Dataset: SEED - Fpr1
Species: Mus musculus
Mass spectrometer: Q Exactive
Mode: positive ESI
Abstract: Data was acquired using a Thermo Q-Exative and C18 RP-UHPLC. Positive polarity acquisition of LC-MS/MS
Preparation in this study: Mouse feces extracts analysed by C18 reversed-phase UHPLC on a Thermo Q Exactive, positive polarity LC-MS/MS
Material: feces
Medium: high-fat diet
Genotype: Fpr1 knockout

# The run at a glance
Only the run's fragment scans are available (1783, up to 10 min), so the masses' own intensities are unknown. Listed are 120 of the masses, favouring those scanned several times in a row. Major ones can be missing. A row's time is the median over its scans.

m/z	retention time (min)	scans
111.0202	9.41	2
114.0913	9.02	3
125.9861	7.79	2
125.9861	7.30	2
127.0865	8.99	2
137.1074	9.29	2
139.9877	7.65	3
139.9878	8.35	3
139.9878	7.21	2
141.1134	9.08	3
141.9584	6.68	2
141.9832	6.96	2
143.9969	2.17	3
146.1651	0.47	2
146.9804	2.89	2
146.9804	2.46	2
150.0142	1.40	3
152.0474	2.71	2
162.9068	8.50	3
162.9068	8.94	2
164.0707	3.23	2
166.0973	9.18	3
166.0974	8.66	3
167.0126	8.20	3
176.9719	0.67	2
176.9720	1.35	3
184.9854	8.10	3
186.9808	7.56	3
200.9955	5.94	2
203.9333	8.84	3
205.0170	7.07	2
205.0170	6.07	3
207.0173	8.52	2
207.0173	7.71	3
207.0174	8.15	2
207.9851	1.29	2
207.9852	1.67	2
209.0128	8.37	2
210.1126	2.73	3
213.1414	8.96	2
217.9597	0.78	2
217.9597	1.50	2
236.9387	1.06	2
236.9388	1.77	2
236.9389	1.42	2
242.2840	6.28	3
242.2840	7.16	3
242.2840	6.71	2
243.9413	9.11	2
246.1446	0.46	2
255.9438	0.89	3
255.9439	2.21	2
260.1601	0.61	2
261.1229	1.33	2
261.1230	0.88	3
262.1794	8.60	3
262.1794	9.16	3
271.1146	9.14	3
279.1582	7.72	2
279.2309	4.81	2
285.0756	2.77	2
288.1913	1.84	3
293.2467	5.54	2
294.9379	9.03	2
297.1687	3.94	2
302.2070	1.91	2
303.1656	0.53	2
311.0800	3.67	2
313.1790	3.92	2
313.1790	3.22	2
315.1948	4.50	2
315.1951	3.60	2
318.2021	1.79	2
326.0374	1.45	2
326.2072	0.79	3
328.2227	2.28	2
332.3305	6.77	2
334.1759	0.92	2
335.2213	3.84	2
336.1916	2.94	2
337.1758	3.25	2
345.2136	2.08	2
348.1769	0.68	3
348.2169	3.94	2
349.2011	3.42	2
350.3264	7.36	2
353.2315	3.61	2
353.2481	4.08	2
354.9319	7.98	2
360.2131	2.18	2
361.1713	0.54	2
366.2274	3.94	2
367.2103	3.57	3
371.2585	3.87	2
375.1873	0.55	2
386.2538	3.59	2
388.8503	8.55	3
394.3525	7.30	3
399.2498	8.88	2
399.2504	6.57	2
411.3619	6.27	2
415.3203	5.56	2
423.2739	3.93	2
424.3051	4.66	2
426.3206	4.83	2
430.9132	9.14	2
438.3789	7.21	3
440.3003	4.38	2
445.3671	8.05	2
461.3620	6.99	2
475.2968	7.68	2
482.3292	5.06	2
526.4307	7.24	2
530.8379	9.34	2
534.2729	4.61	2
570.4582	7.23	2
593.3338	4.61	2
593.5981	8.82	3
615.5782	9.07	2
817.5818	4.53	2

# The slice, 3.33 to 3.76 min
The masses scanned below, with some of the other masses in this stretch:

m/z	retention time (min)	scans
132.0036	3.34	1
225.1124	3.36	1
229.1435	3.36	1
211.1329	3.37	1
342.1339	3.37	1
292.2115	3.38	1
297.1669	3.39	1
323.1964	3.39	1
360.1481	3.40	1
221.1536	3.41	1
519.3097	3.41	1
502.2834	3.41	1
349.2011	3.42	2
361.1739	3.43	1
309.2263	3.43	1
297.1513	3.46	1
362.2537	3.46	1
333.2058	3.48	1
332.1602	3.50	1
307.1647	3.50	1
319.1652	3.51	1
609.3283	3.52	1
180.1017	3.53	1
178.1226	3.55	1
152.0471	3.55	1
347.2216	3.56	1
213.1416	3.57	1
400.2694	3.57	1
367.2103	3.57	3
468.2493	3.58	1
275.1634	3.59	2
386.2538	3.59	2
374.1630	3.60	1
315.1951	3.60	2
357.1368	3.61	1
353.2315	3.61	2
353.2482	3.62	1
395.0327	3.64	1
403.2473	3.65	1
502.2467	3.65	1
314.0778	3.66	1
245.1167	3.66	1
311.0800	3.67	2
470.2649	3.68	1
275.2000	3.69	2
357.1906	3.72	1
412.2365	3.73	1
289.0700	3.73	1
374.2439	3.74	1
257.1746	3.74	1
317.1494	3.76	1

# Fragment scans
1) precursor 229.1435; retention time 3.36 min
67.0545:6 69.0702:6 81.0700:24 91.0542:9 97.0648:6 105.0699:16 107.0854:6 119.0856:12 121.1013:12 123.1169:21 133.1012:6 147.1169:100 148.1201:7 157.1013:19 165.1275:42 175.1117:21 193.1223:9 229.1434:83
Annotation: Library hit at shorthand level: FA 12:2;O2 | C12H20O4 | [M+H]+. (fatty acid).
Assigned peaks: 67.0545 C5H7+; 69.0702 C5H9+; 81.0700 C6H9+; 91.0542 C7H7+; 97.0648 C6H9O+; 105.0699 C8H9+; 107.0854 C8H11+; 119.0856 C9H11+; 121.1013 C9H13+; 123.1169 C9H15+; 133.1012 C10H13+; 147.1169 C11H15+; 157.1013 C12H13+; 165.1275 C11H17O+ (CH2O2 + H2O lost); 175.1117 C12H15O+ (3 H2O lost); 193.1223 C12H17O2+ (2 H2O lost); 229.1434 C12H21O4+ (precursor)

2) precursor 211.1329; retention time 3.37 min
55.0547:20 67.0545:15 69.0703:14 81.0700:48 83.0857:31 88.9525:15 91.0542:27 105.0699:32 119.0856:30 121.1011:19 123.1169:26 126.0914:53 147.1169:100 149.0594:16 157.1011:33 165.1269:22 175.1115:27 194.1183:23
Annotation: Appears at about the same time as scan 1, and together they fit one molecule, C12H20O4, as [M+H]+ there and [M+H-H2O]+ here. So this ion is probably C12H19O3+.
Assigned peaks: 55.0547 C4H7+; 67.0545 C5H7+; 69.0703 C5H9+; 81.0700 C6H9+; 83.0857 C6H11+; 91.0542 C7H7+; 105.0699 C8H9+; 119.0856 C9H11+ (C3H8O3 lost); 121.1011 C9H13+ (C3H6O3 lost); 123.1169 C9H15+ (C3H4O3 lost); 147.1169 C11H15+ (CH2O2 + H2O lost); 149.0594 C9H9O2+; 157.1011 C12H13+ (3 H2O lost); 165.1269 C11H17O+ (CH2O2 lost); 175.1115 C12H15O+ (2 H2O lost)

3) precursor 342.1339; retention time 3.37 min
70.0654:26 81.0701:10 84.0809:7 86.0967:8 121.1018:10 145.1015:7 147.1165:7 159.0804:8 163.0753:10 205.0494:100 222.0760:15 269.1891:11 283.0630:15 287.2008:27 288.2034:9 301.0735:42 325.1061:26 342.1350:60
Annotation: Likely formula C19H19NO5 ([M+H]+, ion C19H20NO5+). A better scan would help confirm this. (p = 0.71).
Possible structures for C19H19NO5 [M+H]+ (probability): O=C1CC(c2ccc(O)cc2)Oc2cc(O)c(C3CCCN3)c(O)c21: 26%; O=C1c2c(cc(O)c(C3CCCN3)c2O)OCC1c1ccc(O)cc1 (in silico): 5%; not listed: 69%
Assigned peaks: 70.0654 C4H8N+; 81.0701 C6H9+; 84.0809 C5H10N+; 86.0967 C5H12N+; 121.1018 C9H13+; 145.1015 C11H13+; 147.1165 C11H15+; 159.0804 C11H11O+; 163.0753 C10H11O2+; 205.0494 C11H9O4+; 222.0760 C11H12NO4+; 325.1061 C19H17O5+ (NH3 lost); 342.1350 C19H20NO5+ (precursor)

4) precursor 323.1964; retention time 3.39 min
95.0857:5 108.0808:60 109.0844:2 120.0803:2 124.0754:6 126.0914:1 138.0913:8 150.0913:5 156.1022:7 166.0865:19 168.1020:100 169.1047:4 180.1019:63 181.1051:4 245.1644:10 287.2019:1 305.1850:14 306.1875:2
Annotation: Best ion formula, uncertain: C17H27N2O4+. (p = 0.64).
Assigned peaks: 95.0857 C7H11+; 108.0808 C7H10N+; 124.0754 C7H10NO+; 138.0913 C8H12NO+; 150.0913 C9H12NO+; 156.1022 C8H14NO2+; 166.0865 C9H12NO2+; 168.1020 C9H14NO2+; 180.1019 C10H14NO2+; 245.1644 C15H21N2O+ (C2H6O3 lost); 305.1850 C17H25N2O3+ (H2O lost)

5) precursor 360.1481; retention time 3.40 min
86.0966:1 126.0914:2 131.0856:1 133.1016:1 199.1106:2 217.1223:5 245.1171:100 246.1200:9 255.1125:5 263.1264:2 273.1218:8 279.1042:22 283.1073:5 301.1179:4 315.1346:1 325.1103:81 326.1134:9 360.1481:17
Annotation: Likely formula C16H22O6S ([M+NH4]+, ion C16H26NO6S+). (p = 0.90).
Possible structures for C16H22O6S [M+NH4]+ (probability): C=C1CC(O)C2C(CS(=O)OC)C(=O)OC2C2C(C)C(=O)CC12: 15%; CC1CC2OC(=O)C(CS(C)(=O)=O)C2C(O)C2(C)C(=O)C=CC12: 7%; C=C1CC(O)C2C(CS(C)(=O)=O)C(=O)OC2C2C(C)C(=O)CC12: 7%; not listed: 71%
Assigned peaks: 217.1223 C14H17O2+; 245.1171 C15H17O3+; 279.1042 C15H19O3S+; 325.1103 C16H21O5S+ (H2O + NH3 lost); 360.1481 C16H26NO6S+ (precursor)

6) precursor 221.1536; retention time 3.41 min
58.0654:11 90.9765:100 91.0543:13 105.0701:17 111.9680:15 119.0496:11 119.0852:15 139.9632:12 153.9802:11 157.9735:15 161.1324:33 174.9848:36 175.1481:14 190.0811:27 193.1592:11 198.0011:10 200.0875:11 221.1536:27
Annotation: Best ion formula, uncertain: C14H21O2+. Much of the strong signal is not assigned to this ion.

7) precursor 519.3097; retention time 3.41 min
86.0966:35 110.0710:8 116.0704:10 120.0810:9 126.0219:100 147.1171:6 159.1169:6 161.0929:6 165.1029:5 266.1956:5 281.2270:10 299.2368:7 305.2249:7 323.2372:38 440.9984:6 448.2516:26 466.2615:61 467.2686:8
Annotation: Likely formula C25H43NO7S ([M+NH4]+, ion C25H47N2O7S+). (p = 0.95). Likely class: Steroids and steroid derivatives.
Possible structures for C25H43NO7S [M+NH4]+ (probability): CC(CC(=O)NCCS(=O)(=O)O)C1CCC2C3C(O)C(O)C4CC(O)CCC4(C)C3CCC12C (in silico): 16%; CC(CC(=O)NCCS(=O)(=O)O)C1CCC2C3C(O)CC4CC(O)CCC4(C)C3CC(O)C12C: 13%; not listed: 71%
Assigned peaks: 86.0966 C5H12N+; 116.0704 C5H10NO2+; 120.0810 C8H10N+; 126.0219 C2H8NO3S+; 147.1171 C11H15+; 159.1169 C12H15+; 161.0929 C6H13N2O3+; 165.1029 C9H13N2O+; 266.1956 C12H28NO5+; 281.2270 C21H29+; 448.2516 C25H38NO4S+; 466.2615 C25H40NO5S+ (2 H2O + NH3 lost)

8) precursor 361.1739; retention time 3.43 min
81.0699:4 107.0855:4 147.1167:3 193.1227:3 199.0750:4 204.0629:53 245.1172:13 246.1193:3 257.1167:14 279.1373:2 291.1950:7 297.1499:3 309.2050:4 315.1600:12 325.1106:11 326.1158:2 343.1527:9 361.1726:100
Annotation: Small ions: 147.1167 C11H15+, 107.0855 C8H11+, 81.0699 C6H9+. No formula scored well. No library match.

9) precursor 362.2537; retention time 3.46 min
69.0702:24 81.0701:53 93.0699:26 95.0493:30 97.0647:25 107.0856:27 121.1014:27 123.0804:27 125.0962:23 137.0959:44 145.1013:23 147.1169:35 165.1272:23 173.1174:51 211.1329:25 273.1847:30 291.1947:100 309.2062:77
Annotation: Ion formula C18H36NO6+; adduct and structure open. (p = 1.00).
Assigned peaks: 69.0702 C5H9+; 81.0701 C6H9+; 93.0699 C7H9+; 95.0493 C6H7O+; 97.0647 C6H9O+; 107.0856 C8H11+; 121.1014 C9H13+; 123.0804 C8H11O+; 125.0962 C8H13O+; 137.0959 C9H13O+; 145.1013 C11H13+; 147.1169 C11H15+; 165.1272 C11H17O+; 173.1174 C9H17O3+; 273.1847 C18H25O2+; 291.1947 C18H27O3+; 309.2062 C18H29O4+ (2 H2O + NH3 lost)

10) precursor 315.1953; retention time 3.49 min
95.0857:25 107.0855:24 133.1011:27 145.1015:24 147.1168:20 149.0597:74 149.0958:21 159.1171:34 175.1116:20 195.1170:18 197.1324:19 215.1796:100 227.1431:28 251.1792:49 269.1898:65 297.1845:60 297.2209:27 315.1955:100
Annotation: Ion formula C20H27O3+; adduct and structure open. (p = 0.99).
Assigned peaks: 95.0857 C7H11+; 107.0855 C8H11+; 133.1011 C10H13+; 145.1015 C11H13+; 147.1168 C11H15+; 149.0597 C9H9O2+; 149.0958 C10H13O+; 159.1171 C12H15+; 175.1116 C12H15O+; 195.1170 C15H15+; 197.1324 C15H17+; 215.1796 C16H23+; 227.1431 C16H19O+ (C4H8O2 lost); 251.1792 C19H23+ (CH2O2 + H2O lost); 269.1898 C19H25O+ (CH2O2 lost); 297.1845 C20H25O2+ (H2O lost); 315.1955 C20H27O3+ (precursor)

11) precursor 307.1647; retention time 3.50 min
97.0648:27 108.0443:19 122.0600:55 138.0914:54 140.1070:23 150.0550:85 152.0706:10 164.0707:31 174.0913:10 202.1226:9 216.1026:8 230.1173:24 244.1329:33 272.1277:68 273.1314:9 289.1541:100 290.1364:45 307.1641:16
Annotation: Ion formula C16H23N2O4+; adduct and structure open. (p = 0.98).
Assigned peaks: 97.0648 C6H9O+; 108.0443 C6H6NO+; 122.0600 C7H8NO+; 138.0914 C8H12NO+; 140.1070 C8H14NO+; 150.0550 C8H8NO2+; 152.0706 C8H10NO2+; 164.0707 C9H10NO2+; 174.0913 C11H12NO+; 202.1226 C13H16NO+; 216.1026 C13H14NO2+ (C3H9NO2 lost); 230.1173 C14H16NO2+ (C2H7NO2 lost); 244.1329 C15H18NO2+ (CH5NO2 lost); 272.1277 C16H18NO3+ (H2O + NH3 lost); 289.1541 C16H21N2O3+ (H2O lost); 307.1641 C16H23N2O4+ (precursor)

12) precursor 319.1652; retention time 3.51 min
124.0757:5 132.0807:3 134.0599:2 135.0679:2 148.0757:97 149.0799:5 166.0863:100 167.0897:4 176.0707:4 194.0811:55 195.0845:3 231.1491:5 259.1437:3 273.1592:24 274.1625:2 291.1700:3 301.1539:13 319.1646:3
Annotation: Likely formula C17H22N2O4 ([M+H]+, ion C17H23N2O4+). (p = 0.96).
Assigned peaks: 124.0757 C7H10NO+; 148.0757 C9H10NO+; 166.0863 C9H12NO2+; 194.0811 C10H12NO3+; 231.1491 C14H19N2O+ (C3H4O3 lost); 273.1592 C16H21N2O2+ (CH2O2 lost); 301.1539 C17H21N2O3+ (H2O lost); 319.1646 C17H23N2O4+ (precursor)

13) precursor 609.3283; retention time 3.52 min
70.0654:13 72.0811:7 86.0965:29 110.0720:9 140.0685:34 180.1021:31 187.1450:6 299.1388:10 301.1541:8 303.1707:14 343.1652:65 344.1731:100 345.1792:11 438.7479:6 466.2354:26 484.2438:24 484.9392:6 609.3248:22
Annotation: Ion formula C33H45N4O7+; adduct and structure open. (p = 0.93). Likely class: Tetrapyrroles and derivatives.
Assigned peaks: 70.0654 C4H8N+; 72.0811 C4H10N+; 86.0965 C5H12N+; 110.0720 C5H8N3+; 140.0685 C5H8N4O+•; 180.1021 C10H14NO2+; 187.1450 C9H19N2O2+; 299.1388 C17H19N2O3+; 301.1541 C17H21N2O3+; 303.1707 C17H23N2O3+; 343.1652 C19H23N2O4+; 344.1731 C19H24N2O4+•; 484.2438 C26H34N3O6+; 609.3248 C33H45N4O7+ (precursor)

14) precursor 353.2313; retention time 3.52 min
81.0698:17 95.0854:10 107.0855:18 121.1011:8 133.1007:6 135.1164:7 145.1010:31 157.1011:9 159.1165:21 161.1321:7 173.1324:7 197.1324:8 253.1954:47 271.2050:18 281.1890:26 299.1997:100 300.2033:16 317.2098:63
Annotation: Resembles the [M+H-H2O]+ spectrum of 1beta-Hydroxycholic acid (CC(CCC(=O)O)C1CCC2C3C(O)CC4CC(O)CC(O)C4(C)C3CC(O)C12C, m/z 407.2792); the precursor differs by -C4H6. (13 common, 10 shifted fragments) Ion formula C20H33O5+. The scaffold is a hypothesis.
Assigned peaks: 81.0698 C6H9+; 107.0855 C8H11+; 121.1011 C9H13+; 133.1007 C10H13+; 135.1164 C10H15+; 145.1010 C11H13+; 157.1011 C12H13+; 159.1165 C12H15+; 161.1321 C12H17+; 173.1324 C13H17+; 253.1954 C19H25+; 271.2050 C19H27O+; 281.1890 C20H25O+; 299.1997 C20H27O2+ (3 H2O lost); 317.2098 C20H29O3+ (2 H2O lost)

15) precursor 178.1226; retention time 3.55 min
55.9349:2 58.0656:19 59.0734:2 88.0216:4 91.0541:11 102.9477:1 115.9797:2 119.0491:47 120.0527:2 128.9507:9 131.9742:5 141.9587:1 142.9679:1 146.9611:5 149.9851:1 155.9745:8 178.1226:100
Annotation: Ion formula C11H16NO+; adduct and structure open. (p = 1.00).
Possible structures for C11H16NO [M]+ (probability): (2-formylphenyl)methyl-trimethylazanium, C[N+](C)(C)Cc1ccccc1C=O: 28%; trimethyl(phenacyl)azanium, C[N+](C)(C)CC(=O)c1ccccc1: 17%; (3-formylphenyl)methyl-trimethylazanium, C[N+](C)(C)Cc1cccc(C=O)c1: 11%; (4-formylphenyl)methyl-trimethylazanium, C[N+](C)(C)Cc1ccc(C=O)cc1: 7%; not listed: 37%
Assigned peaks: 58.0656 C3H8N+; 91.0541 C7H7+ (C4H9NO lost); 119.0491 C8H7O+ (C3H9N lost); 178.1226 C11H16NO+ (precursor)

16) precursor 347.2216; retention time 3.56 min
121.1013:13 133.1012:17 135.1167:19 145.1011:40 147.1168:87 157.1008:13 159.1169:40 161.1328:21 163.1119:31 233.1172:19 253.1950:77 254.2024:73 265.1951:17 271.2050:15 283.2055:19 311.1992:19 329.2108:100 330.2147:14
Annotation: Ion formula C21H31O4+; adduct and structure open. (p = 0.99). Likely class: Steroids and steroid derivatives.
Assigned peaks: 121.1013 C9H13+; 133.1012 C10H13+; 135.1167 C10H15+; 145.1011 C11H13+; 147.1168 C11H15+; 157.1008 C12H13+; 159.1169 C12H15+; 161.1328 C12H17+; 163.1119 C11H15O+; 233.1172 C14H17O3+; 253.1950 C19H25+ (C2H6O4 lost); 254.2024 C19H26+•; 265.1951 C20H25+; 271.2050 C19H27O+ (C2H4O3 lost); 283.2055 C20H27O+ (CH2O2 + H2O lost); 311.1992 C21H27O2+ (2 H2O lost); 329.2108 C21H29O3+ (H2O lost)

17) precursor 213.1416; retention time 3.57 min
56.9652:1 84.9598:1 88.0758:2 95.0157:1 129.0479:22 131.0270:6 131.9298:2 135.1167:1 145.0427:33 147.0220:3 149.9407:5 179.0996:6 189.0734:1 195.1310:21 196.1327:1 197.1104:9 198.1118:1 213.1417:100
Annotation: Losses from the precursor: H2O to 195.1310. No formula scored well. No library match.

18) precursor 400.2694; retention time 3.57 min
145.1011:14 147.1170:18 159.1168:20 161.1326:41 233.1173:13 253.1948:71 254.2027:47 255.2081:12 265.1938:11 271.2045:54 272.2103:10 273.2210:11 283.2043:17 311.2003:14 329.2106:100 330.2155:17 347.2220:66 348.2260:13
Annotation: [M+NH4]+ of C21H34O6; a weak lead is CC12CCC(O)CC1CCC1C2C(O)CC2(C)C1CCC2(O)C(O)C(=O)O or something close to it. (p = 0.52). Likely class: Steroids and steroid derivatives.
Possible structures for C21H34O6 [M+NH4]+ (probability): CC12CCC(O)CC1CCC1C2C(O)CC2(C)C1CCC2(O)C(O)C(=O)O: 37%; not listed: 63%
Assigned peaks: 145.1011 C11H13+; 147.1170 C11H15+; 159.1168 C12H15+; 161.1326 C12H17+; 253.1948 C19H25+; 254.2027 C19H26+•; 265.1938 C20H25+; 271.2045 C19H27O+; 273.2210 C19H29O+; 283.2043 C20H27O+; 311.2003 C21H27O2+; 329.2106 C21H29O3+; 347.2220 C21H31O4+ (2 H2O + NH3 lost)

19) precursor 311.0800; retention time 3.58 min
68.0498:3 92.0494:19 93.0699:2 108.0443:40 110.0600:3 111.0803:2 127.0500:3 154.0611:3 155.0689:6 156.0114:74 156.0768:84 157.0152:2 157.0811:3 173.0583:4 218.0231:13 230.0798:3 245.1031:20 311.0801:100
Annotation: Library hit: Sulfadimethoxine; C12H14N4O4S; [M+H]+; COc1cc(NS(=O)(=O)c2ccc(N)cc2)nc(OC)n1. The spectrum does not separate it from Sulfadoxine (COc1ncnc(NS(=O)(=O)c2ccc(N)cc2)c1OC). (Benzene and substituted derivatives).
Assigned peaks: 92.0494 C6H6N+; 108.0443 C6H6NO+; 110.0600 C6H8NO+; 127.0500 C5H7N2O2+; 154.0611 C6H8N3O2+; 156.0114 C6H6NO2S+; 156.0768 C6H10N3O2+; 218.0231 C6H8N3O4S+ (C6H7N lost); 245.1031 C12H13N4O2+ (H2O2S lost); 311.0801 C12H15N4O4S+ (precursor)

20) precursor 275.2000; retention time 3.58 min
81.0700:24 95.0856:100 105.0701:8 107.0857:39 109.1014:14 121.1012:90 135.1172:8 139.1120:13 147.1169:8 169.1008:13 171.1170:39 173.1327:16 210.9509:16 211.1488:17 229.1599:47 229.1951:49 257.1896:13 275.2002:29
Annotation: Ion formula C18H27O2+; adduct and structure open. (p = 1.00).
Assigned peaks: 81.0700 C6H9+; 95.0856 C7H11+; 105.0701 C8H9+; 107.0857 C8H11+; 109.1014 C8H13+; 121.1012 C9H13+; 135.1172 C10H15+; 139.1120 C9H15O+; 147.1169 C11H15+; 171.1170 C13H15+; 173.1327 C13H17+; 211.1488 C16H19+; 229.1951 C17H25+ (CH2O2 lost); 257.1896 C18H25O+ (H2O lost); 275.2002 C18H27O2+ (precursor)

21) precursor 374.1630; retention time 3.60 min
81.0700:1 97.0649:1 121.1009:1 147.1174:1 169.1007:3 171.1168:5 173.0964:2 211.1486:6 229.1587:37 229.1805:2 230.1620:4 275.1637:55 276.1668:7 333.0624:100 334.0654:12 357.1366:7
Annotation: Best ion formula, uncertain: C17H28NO6S+. A better scan would help confirm this. Much of the strong signal is not assigned to this ion.

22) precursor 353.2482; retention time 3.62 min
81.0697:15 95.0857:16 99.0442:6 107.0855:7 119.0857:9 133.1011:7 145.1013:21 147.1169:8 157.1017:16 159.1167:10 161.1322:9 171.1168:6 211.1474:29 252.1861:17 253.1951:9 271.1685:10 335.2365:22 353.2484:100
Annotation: Best ion formula, uncertain: C24H33O2+. Possibly formed in the source. (p = 0.80).
Assigned peaks: 81.0697 C6H9+; 95.0857 C7H11+; 99.0442 C5H7O2+; 107.0855 C8H11+; 119.0857 C9H11+; 133.1011 C10H13+; 145.1013 C11H13+; 147.1169 C11H15+; 157.1017 C12H13+; 159.1167 C12H15+; 161.1322 C12H17+; 171.1168 C13H15+; 211.1474 C16H19+; 252.1861 C19H24+•; 253.1951 C19H25+; 271.1685 C18H23O2+ (C6H10 lost); 335.2365 C24H31O+ (H2O lost); 353.2484 C24H33O2+ (precursor)

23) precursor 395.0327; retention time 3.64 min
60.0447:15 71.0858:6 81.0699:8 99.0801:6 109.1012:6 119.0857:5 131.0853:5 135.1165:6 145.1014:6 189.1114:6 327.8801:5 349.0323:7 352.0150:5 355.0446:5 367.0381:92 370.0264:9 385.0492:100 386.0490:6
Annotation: Losses from the precursor: CO to 367.0381. Small ions: 145.1014 C11H13+, 135.1165 C10H15+, 109.1012 C8H13+, 81.0699 C6H9+, 71.0858 C5H11+, 60.0447 C2H6NO+. No formula scored well. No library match.

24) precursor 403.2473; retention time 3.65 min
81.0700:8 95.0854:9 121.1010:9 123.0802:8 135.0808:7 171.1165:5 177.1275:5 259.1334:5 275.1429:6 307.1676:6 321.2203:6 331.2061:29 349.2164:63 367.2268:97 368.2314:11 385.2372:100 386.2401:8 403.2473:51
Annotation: Ion formula C24H35O5+; adduct and structure open. (p = 1.00). Likely class: Steroids and steroid derivatives.
Assigned peaks: 81.0700 C6H9+; 95.0854 C7H11+; 121.1010 C9H13+; 123.0802 C8H11O+; 135.0808 C9H11O+; 171.1165 C13H15+; 177.1275 C12H17O+; 259.1334 C16H19O3+; 321.2203 C23H29O+; 331.2061 C24H27O+; 349.2164 C24H29O2+ (3 H2O lost); 367.2268 C24H31O3+ (2 H2O lost); 385.2372 C24H33O4+ (H2O lost); 403.2473 C24H35O5+ (precursor)

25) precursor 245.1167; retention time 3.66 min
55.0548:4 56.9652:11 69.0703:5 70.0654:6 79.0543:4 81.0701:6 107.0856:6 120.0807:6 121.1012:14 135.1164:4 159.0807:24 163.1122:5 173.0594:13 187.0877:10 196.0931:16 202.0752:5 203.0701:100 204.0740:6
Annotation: Ion formula C15H17O3+; adduct and structure open. (p = 1.00).
Assigned peaks: 55.0548 C4H7+; 69.0703 C5H9+; 81.0701 C6H9+; 107.0856 C8H11+; 121.1012 C9H13+; 159.0807 C11H11O+ (C4H6O2 lost); 163.1122 C11H15O+ (C4H2O2 lost); 173.0594 C11H9O2+ (C4H8O lost); 203.0701 C12H11O3+ (C3H6 lost)

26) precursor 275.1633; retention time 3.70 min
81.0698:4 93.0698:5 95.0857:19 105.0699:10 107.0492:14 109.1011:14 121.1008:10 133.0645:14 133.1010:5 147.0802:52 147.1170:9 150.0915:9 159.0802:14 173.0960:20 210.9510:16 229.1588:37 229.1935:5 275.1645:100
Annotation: Ion formula C17H23O3+; adduct and structure open. (p = 1.00).
Assigned peaks: 81.0698 C6H9+; 93.0698 C7H9+; 95.0857 C7H11+; 105.0699 C8H9+; 107.0492 C7H7O+; 109.1011 C8H13+; 121.1008 C9H13+; 133.0645 C9H9O+; 133.1010 C10H13+; 147.0802 C10H11O+; 147.1170 C11H15+; 159.0802 C11H11O+; 173.0960 C12H13O+; 229.1588 C16H21O+ (CH2O2 lost); 275.1645 C17H23O3+ (precursor)

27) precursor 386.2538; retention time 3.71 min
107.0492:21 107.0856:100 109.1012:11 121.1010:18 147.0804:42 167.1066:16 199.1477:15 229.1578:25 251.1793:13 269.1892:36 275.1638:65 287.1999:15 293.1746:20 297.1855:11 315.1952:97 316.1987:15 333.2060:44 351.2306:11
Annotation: Likely formula C20H32O6 ([M+NH4]+, ion C20H36NO6+). (p = 0.97). Likely class: Prenol lipids.
Assigned peaks: 107.0492 C7H7O+; 107.0856 C8H11+; 109.1012 C8H13+; 121.1010 C9H13+; 147.0804 C10H11O+; 167.1066 C10H15O2+; 199.1477 C15H19+; 251.1793 C19H23+; 269.1892 C19H25O+; 275.1638 C17H23O3+; 287.1999 C19H27O2+; 293.1746 C17H25O4+; 297.1855 C20H25O2+; 315.1952 C20H27O3+; 333.2060 C20H29O4+ (2 H2O + NH3 lost)

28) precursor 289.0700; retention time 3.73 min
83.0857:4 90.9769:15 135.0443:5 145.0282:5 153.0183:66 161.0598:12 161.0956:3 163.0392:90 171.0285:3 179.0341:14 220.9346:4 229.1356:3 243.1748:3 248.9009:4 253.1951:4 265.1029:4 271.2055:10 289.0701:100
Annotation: [M+H]+ of C15H12O6; probably Eriodictyol, O=C1CC(c2ccc(O)c(O)c2)Oc2cc(O)cc(O)c21 or a near isomer. (p = 0.85). Likely class: Linear 1,3-diarylpropanoids.
Possible structures for C15H12O6 [M+H]+ (probability): Eriodictyol, O=C1CC(c2ccc(O)c(O)c2)Oc2cc(O)cc(O)c21: 45%; 2',3,4,4',6'-pentahydroxychalcone, O=C(C=Cc1ccc(O)c(O)c1)c1c(O)cc(O)cc1O: 22%; not listed: 33%
Assigned peaks: 135.0443 C8H7O2+; 145.0282 C9H5O2+; 153.0183 C7H5O4+; 161.0598 C10H9O2+; 163.0392 C9H7O3+; 179.0341 C9H7O4+; 289.0701 C15H13O6+ (precursor)

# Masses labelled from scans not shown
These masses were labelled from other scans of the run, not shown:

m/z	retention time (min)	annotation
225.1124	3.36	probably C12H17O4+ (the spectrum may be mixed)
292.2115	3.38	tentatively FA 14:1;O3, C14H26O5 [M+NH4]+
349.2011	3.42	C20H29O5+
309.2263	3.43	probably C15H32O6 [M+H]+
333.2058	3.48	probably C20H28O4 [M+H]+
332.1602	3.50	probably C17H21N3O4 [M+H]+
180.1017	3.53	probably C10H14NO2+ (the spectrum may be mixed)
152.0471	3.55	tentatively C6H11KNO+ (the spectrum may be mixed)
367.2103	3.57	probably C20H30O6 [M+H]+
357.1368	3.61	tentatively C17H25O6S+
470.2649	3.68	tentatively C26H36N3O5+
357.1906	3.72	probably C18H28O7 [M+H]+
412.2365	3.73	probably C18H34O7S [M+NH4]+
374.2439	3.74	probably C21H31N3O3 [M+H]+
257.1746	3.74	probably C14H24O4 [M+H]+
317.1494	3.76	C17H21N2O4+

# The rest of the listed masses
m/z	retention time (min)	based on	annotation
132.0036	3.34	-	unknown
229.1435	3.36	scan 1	putatively FA 12:2;O2, C12H20O4 [M+H]+
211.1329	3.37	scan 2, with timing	probably [M+H-H2O]+ of the molecule that gives 229.1435 (putatively FA 12:2;O2)
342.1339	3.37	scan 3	probably C19H19NO5 [M+H]+
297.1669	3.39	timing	probably [M+Na]+ of the molecule that gives 292.2115 (tentatively FA 14:1;O3)
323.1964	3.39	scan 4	tentatively C17H27N2O4+
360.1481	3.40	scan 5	probably C16H22O6S [M+NH4]+
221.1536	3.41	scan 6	tentatively C14H21O2+ (the spectrum may be mixed)
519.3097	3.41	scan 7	probably C25H43NO7S [M+NH4]+
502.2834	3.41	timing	probably [M+H]+ of the molecule that gives 519.3097 (C25H43NO7S)
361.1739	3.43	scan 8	unknown
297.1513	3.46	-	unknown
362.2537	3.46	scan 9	C18H36NO6+
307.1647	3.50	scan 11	C16H23N2O4+
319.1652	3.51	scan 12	probably C17H22N2O4 [M+H]+
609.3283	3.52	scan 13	C33H45N4O7+
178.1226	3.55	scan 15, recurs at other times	C11H16NO+ (perhaps background, or a peak's tail)
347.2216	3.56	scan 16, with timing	probably [M+H-2H2O]+ of the molecule that gives 400.2694 (C21H34O6)
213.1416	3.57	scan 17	unknown
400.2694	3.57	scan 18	tentatively CC12CCC(O)CC1CCC1C2C(O)CC2(C)C1CCC2(O)C(O)C(=O)O or an isomer, C21H34O6 [M+NH4]+
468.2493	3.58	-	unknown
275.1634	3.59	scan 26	C17H23O3+
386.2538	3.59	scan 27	probably C20H32O6 [M+NH4]+
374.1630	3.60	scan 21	tentatively C17H28NO6S+ (the spectrum may be mixed)
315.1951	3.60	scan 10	C20H27O3+
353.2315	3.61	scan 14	C20H33O5+
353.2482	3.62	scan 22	tentatively C24H33O2+
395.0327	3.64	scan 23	unknown
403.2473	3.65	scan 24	C24H35O5+
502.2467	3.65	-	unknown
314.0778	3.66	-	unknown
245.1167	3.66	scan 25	C15H17O3+
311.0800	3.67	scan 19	putatively Sulfadimethoxine or an isomer, C12H14N4O4S [M+H]+, often an added standard
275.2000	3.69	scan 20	C18H27O2+
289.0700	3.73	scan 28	likely Eriodictyol or an isomer, C15H12O6 [M+H]+

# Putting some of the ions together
- At 3.36 min, 2 masses probably come from one molecule, putatively FA 12:2;O2 (C12H20O4): 229.1435 [M+H]+ and 211.1329 [M+H-H2O]+.
- At 3.38 min, 2 masses probably come from one molecule, tentatively FA 14:1;O3 (C14H26O5): 292.2115 [M+NH4]+ and 297.1669 [M+Na]+.
- At 3.41 min, 2 masses probably come from one molecule, C25H43NO7S: 519.3097 [M+NH4]+ and 502.2834 [M+H]+.
- At 3.57 min, 2 masses probably come from one molecule, tentatively CC12CCC(O)CC1CCC1C2C(O)CC2(C)C1CCC2(O)C(O)C(=O)O or an isomer (C21H34O6): 400.2694 [M+NH4]+ and 347.2216 [M+H-2H2O]+.